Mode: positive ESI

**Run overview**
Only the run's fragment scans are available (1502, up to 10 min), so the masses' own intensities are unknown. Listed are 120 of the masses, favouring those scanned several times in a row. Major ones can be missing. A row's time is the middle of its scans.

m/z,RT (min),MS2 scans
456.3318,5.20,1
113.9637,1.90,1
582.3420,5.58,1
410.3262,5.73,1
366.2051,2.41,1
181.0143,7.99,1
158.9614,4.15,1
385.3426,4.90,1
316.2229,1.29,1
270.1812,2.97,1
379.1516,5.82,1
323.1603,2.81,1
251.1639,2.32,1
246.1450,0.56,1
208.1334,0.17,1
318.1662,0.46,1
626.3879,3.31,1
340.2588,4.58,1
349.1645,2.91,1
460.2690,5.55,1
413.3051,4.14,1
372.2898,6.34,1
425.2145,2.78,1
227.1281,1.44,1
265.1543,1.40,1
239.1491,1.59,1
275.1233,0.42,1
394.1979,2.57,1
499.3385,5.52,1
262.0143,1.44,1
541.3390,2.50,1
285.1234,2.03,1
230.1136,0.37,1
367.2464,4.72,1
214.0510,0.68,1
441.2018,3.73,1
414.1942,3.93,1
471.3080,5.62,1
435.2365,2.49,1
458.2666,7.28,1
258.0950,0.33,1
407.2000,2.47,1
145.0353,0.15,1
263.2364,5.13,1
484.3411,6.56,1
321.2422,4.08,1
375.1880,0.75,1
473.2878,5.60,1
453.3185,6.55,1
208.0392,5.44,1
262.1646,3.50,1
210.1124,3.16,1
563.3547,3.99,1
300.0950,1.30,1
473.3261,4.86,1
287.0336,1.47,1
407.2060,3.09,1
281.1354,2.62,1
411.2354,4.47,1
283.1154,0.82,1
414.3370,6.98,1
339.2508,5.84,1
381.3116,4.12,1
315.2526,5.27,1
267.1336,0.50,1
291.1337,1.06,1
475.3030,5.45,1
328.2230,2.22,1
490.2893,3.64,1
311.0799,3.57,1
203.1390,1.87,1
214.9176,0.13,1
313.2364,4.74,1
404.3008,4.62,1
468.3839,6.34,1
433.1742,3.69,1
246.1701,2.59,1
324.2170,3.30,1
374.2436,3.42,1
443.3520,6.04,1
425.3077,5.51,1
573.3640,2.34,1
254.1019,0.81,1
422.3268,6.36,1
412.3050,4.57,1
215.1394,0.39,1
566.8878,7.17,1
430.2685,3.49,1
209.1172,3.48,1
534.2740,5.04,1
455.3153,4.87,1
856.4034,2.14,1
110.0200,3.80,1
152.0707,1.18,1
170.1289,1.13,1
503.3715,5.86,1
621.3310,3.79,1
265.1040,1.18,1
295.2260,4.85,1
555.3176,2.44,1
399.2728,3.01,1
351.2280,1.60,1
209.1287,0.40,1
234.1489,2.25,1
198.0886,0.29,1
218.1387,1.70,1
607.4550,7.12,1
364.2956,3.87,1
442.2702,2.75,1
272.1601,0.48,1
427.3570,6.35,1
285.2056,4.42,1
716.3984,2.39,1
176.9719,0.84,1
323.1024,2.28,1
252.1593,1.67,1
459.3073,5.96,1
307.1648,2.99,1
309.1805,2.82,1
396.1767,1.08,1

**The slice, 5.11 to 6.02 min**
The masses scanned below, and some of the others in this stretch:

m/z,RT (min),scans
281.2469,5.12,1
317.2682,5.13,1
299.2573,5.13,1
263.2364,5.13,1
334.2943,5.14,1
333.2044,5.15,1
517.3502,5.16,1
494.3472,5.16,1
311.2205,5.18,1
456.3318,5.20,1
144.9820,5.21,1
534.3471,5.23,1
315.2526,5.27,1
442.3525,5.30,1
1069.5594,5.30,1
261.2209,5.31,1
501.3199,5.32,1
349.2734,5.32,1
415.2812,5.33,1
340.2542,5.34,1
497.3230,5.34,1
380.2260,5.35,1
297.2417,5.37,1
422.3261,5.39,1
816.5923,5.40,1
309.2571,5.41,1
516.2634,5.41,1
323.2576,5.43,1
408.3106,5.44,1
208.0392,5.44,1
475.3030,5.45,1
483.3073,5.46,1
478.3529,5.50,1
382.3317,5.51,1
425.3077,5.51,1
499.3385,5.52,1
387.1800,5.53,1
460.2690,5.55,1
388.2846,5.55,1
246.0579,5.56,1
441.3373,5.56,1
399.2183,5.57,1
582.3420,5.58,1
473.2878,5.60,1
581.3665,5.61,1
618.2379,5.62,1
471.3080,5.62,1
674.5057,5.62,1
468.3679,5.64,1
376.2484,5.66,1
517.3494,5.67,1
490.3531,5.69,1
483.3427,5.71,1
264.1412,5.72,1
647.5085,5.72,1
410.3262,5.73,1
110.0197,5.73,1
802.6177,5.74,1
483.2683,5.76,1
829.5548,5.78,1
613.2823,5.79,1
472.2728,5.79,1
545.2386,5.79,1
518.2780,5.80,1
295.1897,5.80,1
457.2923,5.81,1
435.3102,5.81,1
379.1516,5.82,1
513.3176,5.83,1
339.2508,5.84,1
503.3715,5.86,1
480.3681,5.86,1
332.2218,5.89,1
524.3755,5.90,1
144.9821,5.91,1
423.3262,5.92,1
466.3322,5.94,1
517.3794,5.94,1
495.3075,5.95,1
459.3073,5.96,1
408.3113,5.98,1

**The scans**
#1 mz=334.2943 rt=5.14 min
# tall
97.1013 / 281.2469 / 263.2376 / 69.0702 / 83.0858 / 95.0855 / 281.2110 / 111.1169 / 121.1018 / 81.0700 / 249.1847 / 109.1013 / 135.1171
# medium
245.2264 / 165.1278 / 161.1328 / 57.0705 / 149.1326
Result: Likely 9,10-Dihydroxystearic acid, CCCCCCCCC(O)C(O)CCCCCCCC(=O)O or a close isomer (C18H36O4, [M+NH4]+). Estimated probability 0.87. Likely class: Fatty Acyls.
Candidates for C18H36O4 [M+NH4]+, with the chance of each:
  9,10-Dihydroxystearic acid, CCCCCCCCC(O)C(O)CCCCCCCC(=O)O: 0.47
  9,18-dihydroxyoctadecanoic acid, O=C(O)CCCCCCCC(O)CCCCCCCCCO: 0.05
  10,11-dihydroxy stearic acid, CCCCCCCC(O)C(O)CCCCCCCCC(=O)O: 0.04
  10,18-dihydroxyoctadecanoic acid, O=C(O)CCCCCCCCC(O)CCCCCCCCO: 0.04
  8,10-dihydroxyoctadecanoic acid, CCCCCCCCC(O)CC(O)CCCCCCC(=O)O: 0.03
  none of these: 0.37
Fragment ions:
  57.0705: C4H9+
  69.0702: C5H9+
  81.0700: C6H9+
  83.0858: C6H11+
  95.0855: C7H11+
  97.1013: C7H13+
  109.1013: C8H13+
  111.1169: C8H15+
  121.1018: C9H13+
  135.1171: C10H15+
  149.1326: C11H17+
  161.1328: C12H17+
  165.1278: C11H17O+
  245.2264: C18H29+
  263.2376: C18H31O+
  281.2469: C18H33O2+ (2 H2O + NH3 lost)

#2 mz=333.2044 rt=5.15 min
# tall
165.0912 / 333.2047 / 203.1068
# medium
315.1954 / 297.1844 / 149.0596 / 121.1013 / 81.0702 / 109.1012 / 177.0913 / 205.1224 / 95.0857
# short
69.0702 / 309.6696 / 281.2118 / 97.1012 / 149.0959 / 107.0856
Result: Ion formula C20H29O4+; adduct and structure open. Estimated probability 1.00.
Fragment ions:
  69.0702: C5H9+
  81.0702: C6H9+
  95.0857: C7H11+
  97.1012: C7H13+
  107.0856: C8H11+
  109.1012: C8H13+
  121.1013: C9H13+
  149.0596: C9H9O2+ (C11H20O2 lost)
  149.0959: C10H13O+ (C10H16O3 lost)
  165.0912: C10H13O2+ (C10H16O2 lost)
  177.0913: C11H13O2+ (C9H16O2 lost)
  203.1068: C13H15O2+ (C7H14O2 lost)
  205.1224: C13H17O2+ (C7H12O2 lost)
  297.1844: C20H25O2+ (2 H2O lost)
  315.1954: C20H27O3+ (H2O lost)
  333.2047: C20H29O4+ (precursor)

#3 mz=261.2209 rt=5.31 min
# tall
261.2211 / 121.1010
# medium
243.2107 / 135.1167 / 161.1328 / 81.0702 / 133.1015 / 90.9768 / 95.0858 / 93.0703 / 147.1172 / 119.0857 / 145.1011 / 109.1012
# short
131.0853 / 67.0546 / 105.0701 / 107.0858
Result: Ion formula C18H29O+; adduct and structure open. Estimated probability 1.00.
Fragment ions:
  67.0546: C5H7+ (C13H22O lost)
  81.0702: C6H9+ (C12H20O lost)
  93.0703: C7H9+ (C11H20O lost)
  95.0858: C7H11+ (C11H18O lost)
  105.0701: C8H9+ (C10H20O lost)
  107.0858: C8H11+ (C10H18O lost)
  109.1012: C8H13+ (C10H16O lost)
  119.0857: C9H11+ (C9H18O lost)
  121.1010: C9H13+ (C9H16O lost)
  131.0853: C10H11+ (C8H18O lost)
  133.1015: C10H13+ (C8H16O lost)
  135.1167: C10H15+ (C8H14O lost)
  145.1011: C11H13+ (C7H16O lost)
  147.1172: C11H15+ (C7H14O lost)
  161.1328: C12H17+ (C6H12O lost)
  243.2107: C18H27+ (H2O lost)
  261.2211: C18H29O+ (precursor)

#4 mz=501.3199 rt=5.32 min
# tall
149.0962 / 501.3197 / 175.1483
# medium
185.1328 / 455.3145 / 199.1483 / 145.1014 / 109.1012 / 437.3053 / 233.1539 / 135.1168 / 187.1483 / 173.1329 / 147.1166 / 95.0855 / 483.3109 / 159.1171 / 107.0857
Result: Ion formula C30H45O6+; adduct and structure open. Estimated probability 1.00.
Fragment ions:
  95.0855: C7H11+
  107.0857: C8H11+
  109.1012: C8H13+
  135.1168: C10H15+
  145.1014: C11H13+
  147.1166: C11H15+
  149.0962: C10H13O+
  159.1171: C12H15+
  173.1329: C13H17+
  175.1483: C13H19+
  185.1328: C14H17+
  187.1483: C14H19+
  199.1483: C15H19+
  233.1539: C15H21O2+
  437.3053: C29H41O3+ (CH2O2 + H2O lost)
  455.3145: C29H43O4+ (CH2O2 lost)
  483.3109: C30H43O5+ (H2O lost)
  501.3197: C30H45O6+ (precursor)

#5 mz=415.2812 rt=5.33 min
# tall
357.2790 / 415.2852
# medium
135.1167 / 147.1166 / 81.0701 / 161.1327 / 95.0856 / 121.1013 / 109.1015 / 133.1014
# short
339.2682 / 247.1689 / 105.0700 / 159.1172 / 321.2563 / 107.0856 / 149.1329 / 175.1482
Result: [M+Na]+ of C24H40O4. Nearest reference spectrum Deoxycholic acid, CC(CCC(=O)O)C1CCC2C3CCC4CC(O)CCC4(C)C3CC(O)C12C; the fit is partial, so an isomer is as likely. The isomer CC(CCC(=O)O)C1CCC2C3CCC4C(O)C(O)CCC4(C)C3CCC12C fits about as well.
Fragment ions:
  81.0701: C6H9+
  95.0856: C7H11+
  105.0700: C8H9+
  107.0856: C8H11+
  109.1015: C8H13+
  121.1013: C9H13+
  133.1014: C10H13+
  135.1167: C10H15+
  147.1166: C11H15+
  149.1329: C11H17+
  159.1172: C12H15+
  161.1327: C12H17+
  175.1482: C13H19+
  247.1689: C16H23O2+ (C8H17NaO2 lost)
  357.2790: C24H37O2+
  415.2852: C24H40NaO4+ (precursor)

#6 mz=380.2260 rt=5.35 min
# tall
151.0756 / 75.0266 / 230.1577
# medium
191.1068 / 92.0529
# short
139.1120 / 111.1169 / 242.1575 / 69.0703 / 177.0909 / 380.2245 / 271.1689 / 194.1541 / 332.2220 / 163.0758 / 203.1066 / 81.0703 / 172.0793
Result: C21H34NO3S+; most likely C21H33NO3S as [M+H]+. No structure assigned. Estimated probability 0.99. Likely class: Benzopyrans.
Candidates for C21H33NO3S [M+H]+, with the chance of each:
  CSCCNC(=O)C(C)CCCC1(C)CCc2cc(O)c(C)c(C)c2O1 (in silico): 0.21
  none of these: 0.79
Fragment ions:
  69.0703: C5H9+
  75.0266: C3H7S+
  81.0703: C6H9+
  92.0529: C3H10NS+
  111.1169: C8H15+
  139.1120: C9H15O+
  151.0756: C9H11O2+
  163.0758: C10H11O2+
  172.0793: C8H14NOS+
  177.0909: C11H13O2+
  191.1068: C12H15O2+ (C9H19NOS lost)
  194.1541: C12H20NO+ (C9H14O2S lost)
  203.1066: C13H15O2+ (C8H19NOS lost)
  230.1577: C12H24NOS+ (C9H10O2 lost)
  242.1575: C13H24NOS+ (C8H10O2 lost)
  271.1689: C18H23O2+
  332.2220: C20H30NO3+ (CH4S lost)
  380.2245: C21H34NO3S+ (precursor)

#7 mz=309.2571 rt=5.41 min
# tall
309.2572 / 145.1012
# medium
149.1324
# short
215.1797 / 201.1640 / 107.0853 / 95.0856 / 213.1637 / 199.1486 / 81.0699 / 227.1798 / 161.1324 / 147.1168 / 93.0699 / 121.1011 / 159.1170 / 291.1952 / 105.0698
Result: Ion formula C23H33+; adduct and structure open. Possibly formed in the source. Estimated probability 0.94.
Fragment ions:
  81.0699: C6H9+
  93.0699: C7H9+
  95.0856: C7H11+
  105.0698: C8H9+
  107.0853: C8H11+
  121.1011: C9H13+ (C14H20 lost)
  145.1012: C11H13+ (C12H20 lost)
  147.1168: C11H15+ (C12H18 lost)
  149.1324: C11H17+ (C12H16 lost)
  159.1170: C12H15+ (C11H18 lost)
  161.1324: C12H17+ (C11H16 lost)
  199.1486: C15H19+ (C8H14 lost)
  201.1640: C15H21+ (C8H12 lost)
  213.1637: C16H21+ (C7H12 lost)
  215.1797: C16H23+ (C7H10 lost)
  227.1798: C17H23+ (C6H10 lost)
  309.2572: C23H33+ (precursor)

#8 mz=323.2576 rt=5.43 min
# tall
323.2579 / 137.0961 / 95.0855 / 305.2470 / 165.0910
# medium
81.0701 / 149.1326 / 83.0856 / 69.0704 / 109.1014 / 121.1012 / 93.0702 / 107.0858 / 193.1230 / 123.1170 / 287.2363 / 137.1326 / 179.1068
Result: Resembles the [M+H-H2O]+ spectrum of 8-hydroxy-8-(3-octyloxiran-2-yl)octanoic acid (CCCCCCCCC1OC1C(O)CCCCCCC(=O)O, m/z 297.2424); the precursor differs by +C2H2. That gives C20H35O3+. The formula is firmer than the structure.
Fragment ions:
  69.0704: C5H9+
  81.0701: C6H9+
  83.0856: C6H11+
  93.0702: C7H9+
  95.0855: C7H11+
  107.0858: C8H11+
  109.1014: C8H13+
  121.1012: C9H13+
  123.1170: C9H15+
  137.0961: C9H13O+ (C11H22O2 lost)
  137.1326: C10H17+ (C10H18O3 lost)
  149.1326: C11H17+ (C9H18O3 lost)
  287.2363: C20H31O+ (2 H2O lost)
  305.2470: C20H33O2+ (H2O lost)
  323.2579: C20H35O3+ (precursor)

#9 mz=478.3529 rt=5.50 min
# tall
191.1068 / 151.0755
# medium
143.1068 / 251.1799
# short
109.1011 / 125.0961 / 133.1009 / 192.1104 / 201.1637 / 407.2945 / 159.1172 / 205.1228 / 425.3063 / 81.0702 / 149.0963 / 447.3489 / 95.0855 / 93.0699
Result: C28H48NO5+; most likely C28H44O5 as [M+NH4]+. No structure assigned. Estimated probability 0.98. Likely class: Prenol lipids.
Fragment ions:
  81.0702: C6H9+
  93.0699: C7H9+
  95.0855: C7H11+
  109.1011: C8H13+
  125.0961: C8H13O+
  133.1009: C10H13+
  143.1068: C8H15O2+
  149.0963: C10H13O+
  151.0755: C9H11O2+
  159.1172: C12H15+
  191.1068: C12H15O2+
  201.1637: C15H21+
  205.1228: C13H17O2+
  251.1799: C19H23+
  407.2945: C28H39O2+
  425.3063: C28H41O3+ (2 H2O + NH3 lost)

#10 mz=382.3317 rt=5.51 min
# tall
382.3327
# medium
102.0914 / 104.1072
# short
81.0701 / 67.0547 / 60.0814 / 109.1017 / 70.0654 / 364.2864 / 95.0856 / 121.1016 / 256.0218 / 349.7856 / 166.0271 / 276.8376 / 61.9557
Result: Ion formula C23H44NO3+; adduct and structure open. Estimated probability 1.00. Likely class: Fatty Acyls.
Fragment ions:
  60.0814: C3H10N+
  67.0547: C5H7+
  70.0654: C4H8N+
  81.0701: C6H9+
  95.0856: C7H11+
  102.0914: C5H12NO+
  104.1072: C5H14NO+
  109.1017: C8H13+
  121.1016: C9H13+
  382.3327: C23H44NO3+ (precursor)

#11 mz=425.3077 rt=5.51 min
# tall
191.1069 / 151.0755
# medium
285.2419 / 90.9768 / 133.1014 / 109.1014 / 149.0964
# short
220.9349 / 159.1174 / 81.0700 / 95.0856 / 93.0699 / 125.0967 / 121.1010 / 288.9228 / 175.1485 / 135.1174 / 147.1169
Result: Ion formula C28H41O3+; adduct and structure open. Estimated probability 0.99.
Fragment ions:
  81.0700: C6H9+
  93.0699: C7H9+
  95.0856: C7H11+
  109.1014: C8H13+
  121.1010: C9H13+
  125.0967: C8H13O+
  133.1014: C10H13+
  135.1174: C10H15+
  147.1169: C11H15+
  149.0964: C10H13O+
  151.0755: C9H11O2+
  159.1174: C12H15+
  175.1485: C13H19+
  191.1069: C12H15O2+
  285.2419: C17H33O3+ (C11H8 lost)

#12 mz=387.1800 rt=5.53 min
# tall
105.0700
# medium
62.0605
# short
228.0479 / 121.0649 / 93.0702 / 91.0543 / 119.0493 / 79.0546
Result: [M+H]+ of C22H26O6; best candidate, uncertain: Cc1ccc(C2OC3COC(c4ccc(C)cc4)OC3C(C(O)CO)O2)cc1. Estimated probability 0.59.
Candidates for C22H26O6 [M+H]+, with the chance of each:
  Cc1ccc(C2OC3COC(c4ccc(C)cc4)OC3C(C(O)CO)O2)cc1: 0.59
  Cc1ccccc1C1OC2COC(c3ccccc3C)OC2C(C(O)CO)O1: 0.03
  none of these: 0.38
Fragment ions:
  79.0546: C6H7+
  91.0543: C7H7+
  93.0702: C7H9+
  105.0700: C8H9+
  119.0493: C8H7O+
  121.0649: C8H9O+

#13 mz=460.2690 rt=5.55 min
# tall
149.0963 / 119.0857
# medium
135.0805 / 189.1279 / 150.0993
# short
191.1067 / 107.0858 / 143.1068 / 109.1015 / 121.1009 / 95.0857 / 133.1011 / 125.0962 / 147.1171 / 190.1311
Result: C26H38NO6+; most likely C26H34O6 as [M+NH4]+. No structure assigned. Estimated probability 0.70.
Fragment ions:
  95.0857: C7H11+
  107.0858: C8H11+
  109.1015: C8H13+
  119.0857: C9H11+
  121.1009: C9H13+
  135.0805: C9H11O+
  143.1068: C8H15O2+
  149.0963: C10H13O+
  189.1279: C13H17O+
  191.1067: C12H15O2+

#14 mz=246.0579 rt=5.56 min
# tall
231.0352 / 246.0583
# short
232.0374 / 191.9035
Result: Tentative composition C13H12NO2S+. Estimated probability 0.52.
Fragment ions:
  231.0352: C12H9NO2S+•
  246.0583: C13H12NO2S+ (precursor)

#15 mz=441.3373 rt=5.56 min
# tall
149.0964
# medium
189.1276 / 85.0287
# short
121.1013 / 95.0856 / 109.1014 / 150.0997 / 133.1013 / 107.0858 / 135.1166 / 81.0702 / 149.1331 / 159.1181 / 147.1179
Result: Ion formula C29H45O3+; adduct and structure open. Estimated probability 0.99. Likely class: Prenol lipids.
Fragment ions:
  81.0702: C6H9+
  85.0287: C4H5O2+
  95.0856: C7H11+
  107.0858: C8H11+
  109.1014: C8H13+
  121.1013: C9H13+
  133.1013: C10H13+
  135.1166: C10H15+
  149.0964: C10H13O+
  189.1276: C13H17O+

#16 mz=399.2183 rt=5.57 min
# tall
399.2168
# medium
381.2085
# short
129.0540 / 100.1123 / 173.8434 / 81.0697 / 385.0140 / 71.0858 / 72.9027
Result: Neutral losses: H2O to 381.2085. Tentative formulas, best first: C22H28FN4O2+ 0.88. The first would be C22H27FN4O2 as [M+H]+. Assuming C22H28FN4O2+: fragments: 381.2085 C22H26FN4O+, 100.1123 C6H14N+, 81.0697 C6H9+, 71.0858 C5H11+. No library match.

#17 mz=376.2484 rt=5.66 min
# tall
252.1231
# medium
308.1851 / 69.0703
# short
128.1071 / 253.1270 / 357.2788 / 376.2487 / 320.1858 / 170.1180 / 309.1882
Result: Ion formula C22H34NO4+; adduct and structure open. Estimated probability 0.97.
Fragment ions:
  69.0703: C5H9+
  128.1071: C7H14NO+
  170.1180: C9H16NO2+
  252.1231: C13H18NO4+ (C9H16 lost)
  308.1851: C17H26NO4+ (C5H8 lost)
  320.1858: C18H26NO4+ (C4H8 lost)
  376.2487: C22H34NO4+ (precursor)

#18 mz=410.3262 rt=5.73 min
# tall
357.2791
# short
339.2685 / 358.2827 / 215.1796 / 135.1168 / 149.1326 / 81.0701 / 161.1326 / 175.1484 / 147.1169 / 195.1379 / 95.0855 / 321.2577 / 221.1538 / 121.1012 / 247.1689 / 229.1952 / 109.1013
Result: Level 2: Deoxycholic acid | C24H40O4 | [M+NH4]+ | CC(CCC(=O)O)C1CCC2C3CCC4CC(O)CCC4(C)C3CC(O)C12C The spectrum does not separate it from ChenoDeoxyCholic acid (CC(CCC(=O)O)C1CCC2C3C(O)CC4CC(O)CCC4(C)C3CCC12C).
Fragment ions:
  81.0701: C6H9+
  95.0855: C7H11+
  109.1013: C8H13+
  121.1012: C9H13+
  135.1168: C10H15+
  147.1169: C11H15+
  149.1326: C11H17+
  161.1326: C12H17+
  175.1484: C13H19+
  195.1379: C12H19O2+
  215.1796: C16H23+
  221.1538: C14H21O2+ (C10H23NO2 lost)
  321.2577: C24H33+
  339.2685: C24H35O+
  357.2791: C24H37O2+ (2 H2O + NH3 lost)

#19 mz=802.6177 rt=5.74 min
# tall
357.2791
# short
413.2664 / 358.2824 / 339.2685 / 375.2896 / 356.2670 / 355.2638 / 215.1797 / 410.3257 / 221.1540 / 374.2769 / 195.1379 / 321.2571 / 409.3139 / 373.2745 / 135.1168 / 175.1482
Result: Appears at about the same time as scan 18, and the two masses fit one molecule, C24H40O4, as [M+NH4]+ there and [2M+NH4]+ here. So this ion is probably C48H84NO8+.
Fragment ions:
  215.1797: C16H23+
  339.2685: C24H35O+
  355.2638: C24H35O2+
  357.2791: C24H37O2+
  375.2896: C24H39O3+
  410.3257: C24H44NO4+

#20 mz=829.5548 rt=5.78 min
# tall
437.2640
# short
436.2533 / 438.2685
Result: A weak lead: PC 38:6, C46H80NO8P, [M+Na]+. What was isolated is the M+1 isotope of that ion. Estimated probability 0.58.

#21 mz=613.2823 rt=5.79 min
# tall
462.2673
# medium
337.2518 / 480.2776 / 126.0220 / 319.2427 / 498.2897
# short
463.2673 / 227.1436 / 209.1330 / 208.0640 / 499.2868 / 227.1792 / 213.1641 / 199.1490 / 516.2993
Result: Tentatively 3-Sulfocholyltaurine, CC(CCC(=O)NCCS(=O)(=O)O)C1CCC2C3C(O)CC4CC(OS(=O)(=O)O)CCC4(C)C3CC(O)C12C or a related isomer (C26H45NO10S2, [M+NH4]+). Estimated probability 0.52.
Candidates for C26H45NO10S2 [M+NH4]+, with the chance of each:
  3-Sulfocholyltaurine, CC(CCC(=O)NCCS(=O)(=O)O)C1CCC2C3C(O)CC4CC(OS(=O)(=O)O)CCC4(C)C3CC(O)C12C: 0.28
  CC(CCC(=O)NCCS(=O)(=O)O)C1CCC2C3C(OS(=O)(=O)O)CC4CC(O)CCC4(C)C3CC(O)C12C: 0.14
  CC(CCC(=O)NCCS(=O)(=O)O)C1CCC2C3C(O)CC4CC(O)CCC4(C)C3CC(OS(=O)(=O)O)C12C (in silico): 0.03
  none of these: 0.55
Fragment ions:
  126.0220: C2H8NO3S+
  208.0640: C7H14NO4S+
  227.1436: C16H19O+
  498.2897: C23H48NO6S2+ (C3HNO4 lost)

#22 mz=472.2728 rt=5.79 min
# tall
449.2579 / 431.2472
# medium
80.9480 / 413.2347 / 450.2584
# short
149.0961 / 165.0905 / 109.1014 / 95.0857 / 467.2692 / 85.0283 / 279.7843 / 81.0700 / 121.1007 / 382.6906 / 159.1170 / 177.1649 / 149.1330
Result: Small ions: 121.1007 C9H13+, 109.1014 C8H13+, 95.0857 C7H11+, 85.0283 C4H5O2+, 81.0700 C6H9+. No formula scored well. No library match.

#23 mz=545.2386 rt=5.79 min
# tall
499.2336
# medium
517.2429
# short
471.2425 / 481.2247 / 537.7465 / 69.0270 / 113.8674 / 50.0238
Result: Neutral losses: CO to 517.2429, CH2O2 to 499.2336. Tentative formulas, best first: C30H33N4O6+ 0.25. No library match.

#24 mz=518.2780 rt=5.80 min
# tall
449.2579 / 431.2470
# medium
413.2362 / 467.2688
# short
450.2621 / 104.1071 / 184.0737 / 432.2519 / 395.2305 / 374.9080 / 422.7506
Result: Small ions: 104.1071 C5H14NO+. Tentative formulas, best first: C25H44NO8S+ 0.21. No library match.

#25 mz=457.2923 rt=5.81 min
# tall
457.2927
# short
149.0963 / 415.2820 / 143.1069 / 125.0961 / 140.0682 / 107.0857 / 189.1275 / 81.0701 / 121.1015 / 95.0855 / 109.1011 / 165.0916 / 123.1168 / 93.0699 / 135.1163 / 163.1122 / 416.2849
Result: C26H42NaO5+; most likely C26H42O5 as [M+Na]+. No structure assigned. Estimated probability 0.74.
Fragment ions:
  81.0701: C6H9+
  93.0699: C7H9+
  95.0855: C7H11+
  107.0857: C8H11+
  109.1011: C8H13+
  121.1015: C9H13+
  123.1168: C9H15+
  125.0961: C8H13O+
  135.1163: C10H15+
  143.1069: C8H15O2+
  149.0963: C10H13O+
  163.1122: C11H15O+
  165.0916: C10H13O2+
  189.1275: C13H17O+
  415.2820: C24H40NaO4+ (C2H2O lost)
  457.2927: C26H42NaO5+ (precursor)

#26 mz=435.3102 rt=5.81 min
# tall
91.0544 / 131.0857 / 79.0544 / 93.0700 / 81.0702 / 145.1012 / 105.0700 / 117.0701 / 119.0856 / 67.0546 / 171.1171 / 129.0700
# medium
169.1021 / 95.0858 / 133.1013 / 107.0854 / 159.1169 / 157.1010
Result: Appears at about the same time as scan 25, and together they fit one molecule, C26H42O5, as [M+Na]+ there and [M+H]+ here. That would make the ion C26H43O5+.
Fragment ions:
  67.0546: C5H7+
  79.0544: C6H7+
  81.0702: C6H9+
  91.0544: C7H7+
  93.0700: C7H9+
  95.0858: C7H11+
  105.0700: C8H9+
  107.0854: C8H11+
  117.0701: C9H9+
  119.0856: C9H11+
  129.0700: C10H9+
  131.0857: C10H11+
  133.1013: C10H13+
  145.1012: C11H13+
  157.1010: C12H13+
  159.1169: C12H15+
  169.1021: C13H13+
  171.1171: C13H15+

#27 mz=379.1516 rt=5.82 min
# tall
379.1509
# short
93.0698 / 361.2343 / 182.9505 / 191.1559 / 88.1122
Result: Tentative composition C21H24NaO5+. This scan alone may not settle the call.

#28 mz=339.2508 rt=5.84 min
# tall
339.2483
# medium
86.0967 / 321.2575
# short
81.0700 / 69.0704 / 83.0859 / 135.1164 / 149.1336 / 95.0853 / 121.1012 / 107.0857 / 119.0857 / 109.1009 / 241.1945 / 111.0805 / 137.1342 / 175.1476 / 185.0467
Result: Small ions: 135.1164 C10H15+, 121.1012 C9H13+, 119.0857 C9H11+, 109.1009 C8H13+, 107.0857 C8H11+, 95.0853 C7H11+, 86.0967 C5H12N+, 83.0859 C6H11+, 81.0700 C6H9+, 69.0704 C5H9+. Often a marker: 86.0967 (leucine or isoleucine immonium); isomers are possible. No formula scored well. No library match.

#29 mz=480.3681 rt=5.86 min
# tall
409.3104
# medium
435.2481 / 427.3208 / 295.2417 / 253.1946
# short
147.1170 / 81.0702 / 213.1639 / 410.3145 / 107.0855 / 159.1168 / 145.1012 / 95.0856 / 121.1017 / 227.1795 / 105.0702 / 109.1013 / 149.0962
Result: C28H50NO5+; most likely C28H46O5 as [M+NH4]+. No structure assigned. Estimated probability 0.92.
Candidates for C28H46O5 [M+NH4]+, with the chance of each:
  CC(C=CC(C)C1CCC2C3C(O)CC4CC(O)CCC4(C)C3CC(O)C12C)C(C)C(=O)O: 0.12
  CC(=CCCC(C)C1CCC2C3C(O)CC4CC(O)CC(C)C4(C)C3CC(O)C12C)C(=O)O: 0.05
  Methyl-3,7,12-trihydroxycholest-24-ene-26-oate, COC(=O)C(C)=CCCC(C)C1CCC2C3C(O)CC4CC(O)CCC4(C)C3CC(O)C12C: 0.05
  CC(C)C(C=CC(C)C1CCC2C3C(O)CC4CC(O)CCC4(C)C3CC(O)C12C)C(=O)O: 0.03
  none of these: 0.75
Fragment ions:
  81.0702: C6H9+
  95.0856: C7H11+
  105.0702: C8H9+
  107.0855: C8H11+
  109.1013: C8H13+
  121.1017: C9H13+
  145.1012: C11H13+
  147.1170: C11H15+
  149.0962: C10H13O+
  159.1168: C12H15+
  213.1639: C16H21+
  227.1795: C17H23+
  253.1946: C19H25+
  409.3104: C28H41O2+
  427.3208: C28H43O3+ (2 H2O + NH3 lost)

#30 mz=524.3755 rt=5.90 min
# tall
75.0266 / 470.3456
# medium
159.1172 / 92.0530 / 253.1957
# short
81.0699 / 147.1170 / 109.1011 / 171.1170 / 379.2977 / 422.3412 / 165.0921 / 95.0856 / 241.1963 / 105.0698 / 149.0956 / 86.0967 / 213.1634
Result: C30H54NO4S+; most likely C30H53NO4S as [M+H]+. No structure assigned. Estimated probability 0.96.
Candidates for C30H53NO4S [M+H]+, with the chance of each:
  CSCCNC(=O)C(C)CCCC(C)C1CCC2C3C(O)CC4CC(O)CCC4(C)C3CC(O)C12C (in silico): 0.22
  none of these: 0.78
Fragment ions:
  75.0266: C3H7S+
  81.0699: C6H9+
  86.0967: C5H12N+
  92.0530: C3H10NS+
  95.0856: C7H11+
  105.0698: C8H9+
  109.1011: C8H13+
  147.1170: C11H15+
  149.0956: C10H13O+
  159.1172: C12H15+
  165.0921: C10H13O2+
  171.1170: C13H15+
  213.1634: C16H21+
  241.1963: C18H25+
  253.1957: C19H25+
  422.3412: C29H44NO+
  470.3456: C30H48NOS+ (3 H2O lost)

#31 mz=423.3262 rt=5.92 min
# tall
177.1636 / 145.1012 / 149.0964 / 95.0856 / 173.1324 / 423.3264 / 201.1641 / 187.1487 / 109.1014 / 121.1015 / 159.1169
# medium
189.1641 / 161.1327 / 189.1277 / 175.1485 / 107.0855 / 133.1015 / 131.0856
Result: Ion formula C29H43O2+; adduct and structure open. Estimated probability 1.00.
Fragment ions:
  95.0856: C7H11+
  107.0855: C8H11+
  109.1014: C8H13+
  121.1015: C9H13+
  131.0856: C10H11+
  133.1015: C10H13+
  145.1012: C11H13+
  149.0964: C10H13O+
  159.1169: C12H15+
  161.1327: C12H17+
  173.1324: C13H17+
  175.1485: C13H19+
  177.1636: C13H21+
  187.1487: C14H19+
  189.1277: C13H17O+
  189.1641: C14H21+
  201.1641: C15H21+
  423.3264: C29H43O2+ (precursor)

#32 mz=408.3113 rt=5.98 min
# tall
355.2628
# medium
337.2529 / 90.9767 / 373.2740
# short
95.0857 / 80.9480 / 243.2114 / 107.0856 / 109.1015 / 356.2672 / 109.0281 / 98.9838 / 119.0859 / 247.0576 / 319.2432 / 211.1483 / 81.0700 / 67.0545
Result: [M+NH4]+ of C24H38O4; best candidate, uncertain: 3a,7k-chenodeoxy-cholic-acid, CC(CCC(=O)O)C1CCC2C3C(=O)CC4CC(O)CCC4(C)C3CCC12C. Estimated probability 0.55. Likely class: Steroids and steroid derivatives.
Candidates for C24H38O4 [M+NH4]+, with the chance of each:
  3a,7k-chenodeoxy-cholic-acid, CC(CCC(=O)O)C1CCC2C3C(=O)CC4CC(O)CCC4(C)C3CCC12C: 0.55
  12alpha-hydroxy-3-oxo-5beta-cholan-24-oate, CC(CCC(=O)O)C1CCC2C3CCC4CC(=O)CCC4(C)C3CC(O)C12C: 0.17
  CC(CCC(=O)O)C1CCC2C3CC(=O)C4CC(O)CCC4(C)C3CCC12C: 0.05
  none of these: 0.23
Fragment ions:
  67.0545: C5H7+
  81.0700: C6H9+
  95.0857: C7H11+
  107.0856: C8H11+
  109.0281: C6H5O2+
  109.1015: C8H13+
  119.0859: C9H11+
  211.1483: C16H19+
  243.2114: C18H27+ (C6H15NO4 lost)
  319.2432: C24H31+
  337.2529: C24H33O+
  355.2628: C24H35O2+ (2 H2O + NH3 lost)
  373.2740: C24H37O3+ (H2O + NH3 lost)

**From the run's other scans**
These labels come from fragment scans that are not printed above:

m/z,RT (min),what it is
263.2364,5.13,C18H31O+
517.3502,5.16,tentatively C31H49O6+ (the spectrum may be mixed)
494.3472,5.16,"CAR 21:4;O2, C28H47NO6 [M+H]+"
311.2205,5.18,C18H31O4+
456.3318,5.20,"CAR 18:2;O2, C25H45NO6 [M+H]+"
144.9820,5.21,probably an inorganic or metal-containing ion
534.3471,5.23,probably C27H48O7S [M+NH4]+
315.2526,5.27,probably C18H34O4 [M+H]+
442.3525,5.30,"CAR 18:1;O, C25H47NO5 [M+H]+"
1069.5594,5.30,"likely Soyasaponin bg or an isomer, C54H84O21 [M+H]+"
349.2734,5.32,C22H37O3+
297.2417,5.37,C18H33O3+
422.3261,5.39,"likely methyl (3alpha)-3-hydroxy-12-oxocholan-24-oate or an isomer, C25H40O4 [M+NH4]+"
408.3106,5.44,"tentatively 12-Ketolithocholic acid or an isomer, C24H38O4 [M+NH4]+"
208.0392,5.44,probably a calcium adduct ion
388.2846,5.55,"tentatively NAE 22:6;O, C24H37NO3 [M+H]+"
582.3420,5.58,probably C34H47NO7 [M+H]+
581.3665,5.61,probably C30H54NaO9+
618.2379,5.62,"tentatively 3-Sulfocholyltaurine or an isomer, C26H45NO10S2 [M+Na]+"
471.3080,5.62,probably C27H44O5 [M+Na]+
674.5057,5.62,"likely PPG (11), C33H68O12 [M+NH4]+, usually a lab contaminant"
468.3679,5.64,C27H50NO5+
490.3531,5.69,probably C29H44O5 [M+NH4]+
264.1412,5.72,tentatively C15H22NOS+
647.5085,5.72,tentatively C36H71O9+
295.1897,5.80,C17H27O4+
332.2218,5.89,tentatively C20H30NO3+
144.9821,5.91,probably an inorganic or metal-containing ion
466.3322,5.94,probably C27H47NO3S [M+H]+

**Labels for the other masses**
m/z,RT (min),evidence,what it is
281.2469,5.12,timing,"probably [M+H-2H2O]+ of the molecule that gives 334.2943 (likely 9,10-Dihydroxystearic acid or an isomer)"
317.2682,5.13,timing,"probably [M+H]+ of the molecule that gives 334.2943 (likely 9,10-Dihydroxystearic acid or an isomer)"
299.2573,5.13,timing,"probably [M+H-H2O]+ of the molecule that gives 334.2943 (likely 9,10-Dihydroxystearic acid or an isomer)"
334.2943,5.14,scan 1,"likely 9,10-Dihydroxystearic acid or an isomer, C18H36O4 [M+NH4]+"
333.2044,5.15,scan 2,C20H29O4+
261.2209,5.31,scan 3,C18H29O+
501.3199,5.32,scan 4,C30H45O6+
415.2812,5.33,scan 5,"tentatively Deoxycholic acid or an isomer, C24H40O4 [M+Na]+"
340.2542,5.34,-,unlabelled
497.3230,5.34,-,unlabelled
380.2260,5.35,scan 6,probably C21H33NO3S [M+H]+
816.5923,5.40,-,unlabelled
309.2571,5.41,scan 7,probably C23H33+
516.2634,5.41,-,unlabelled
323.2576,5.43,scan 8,C20H35O3+
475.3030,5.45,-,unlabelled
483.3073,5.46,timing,probably [M+Na]+ of the molecule that gives 478.3529 (C28H44O5)
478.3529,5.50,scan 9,probably C28H44O5 [M+NH4]+
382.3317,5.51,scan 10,C23H44NO3+
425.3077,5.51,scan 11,C28H41O3+
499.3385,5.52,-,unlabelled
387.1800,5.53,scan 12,"tentatively Cc1ccc(C2OC3COC(c4ccc(C)cc4)OC3C(C(O)CO)O2)cc1, C22H26O6 [M+H]+"
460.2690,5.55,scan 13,probably C26H34O6 [M+NH4]+
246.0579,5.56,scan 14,tentatively C13H12NO2S+
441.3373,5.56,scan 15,C29H45O3+
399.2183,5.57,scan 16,unlabelled
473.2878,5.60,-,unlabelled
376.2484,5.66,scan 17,C22H34NO4+
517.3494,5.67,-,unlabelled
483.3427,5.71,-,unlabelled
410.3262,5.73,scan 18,"putatively Deoxycholic acid or an isomer, C24H40O4 [M+NH4]+"
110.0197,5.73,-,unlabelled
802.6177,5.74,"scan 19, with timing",probably [2M+NH4]+ of the molecule that gives 410.3262 (putatively Deoxycholic acid or an isomer)
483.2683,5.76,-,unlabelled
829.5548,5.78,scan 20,perhaps an isotope peak of C46H80NNaO8P+
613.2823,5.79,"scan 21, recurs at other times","tentatively 3-Sulfocholyltaurine or an isomer, C26H45NO10S2 [M+NH4]+ (perhaps background, or a peak's tail)"
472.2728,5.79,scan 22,unlabelled
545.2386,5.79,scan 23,unlabelled
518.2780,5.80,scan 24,unlabelled
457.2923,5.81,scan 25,probably C26H42O5 [M+Na]+
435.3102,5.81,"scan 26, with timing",probably [M+H]+ of the molecule that gives 457.2923 (C26H42O5)
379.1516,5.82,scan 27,tentatively C21H24NaO5+
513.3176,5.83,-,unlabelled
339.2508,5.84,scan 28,unlabelled
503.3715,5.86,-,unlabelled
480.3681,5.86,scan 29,probably C28H46O5 [M+NH4]+
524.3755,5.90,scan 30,probably C30H53NO4S [M+H]+
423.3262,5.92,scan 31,C29H43O2+
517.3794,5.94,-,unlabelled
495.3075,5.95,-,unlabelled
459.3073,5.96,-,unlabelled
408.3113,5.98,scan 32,"tentatively 3a,7k-chenodeoxy-cholic-acid, C24H38O4 [M+NH4]+"

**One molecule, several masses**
- At 5.14 min, 4 masses probably come from one molecule, likely 9,10-Dihydroxystearic acid or an isomer (C18H36O4): 334.2943 [M+NH4]+, 317.2682 [M+H]+, 299.2573 [M+H-H2O]+ and 281.2469 [M+H-2H2O]+.
- At 5.50 min, 2 masses probably come from one molecule, C28H44O5: 478.3529 [M+NH4]+ and 483.3073 [M+Na]+.
- At 5.73 min, 2 masses probably come from one molecule, putatively Deoxycholic acid or an isomer (C24H40O4): 410.3262 [M+NH4]+ and 802.6177 [2M+NH4]+.
- At 5.81 min, 2 masses probably come from one molecule, C26H42O5: 457.2923 [M+Na]+ and 435.3102 [M+H]+.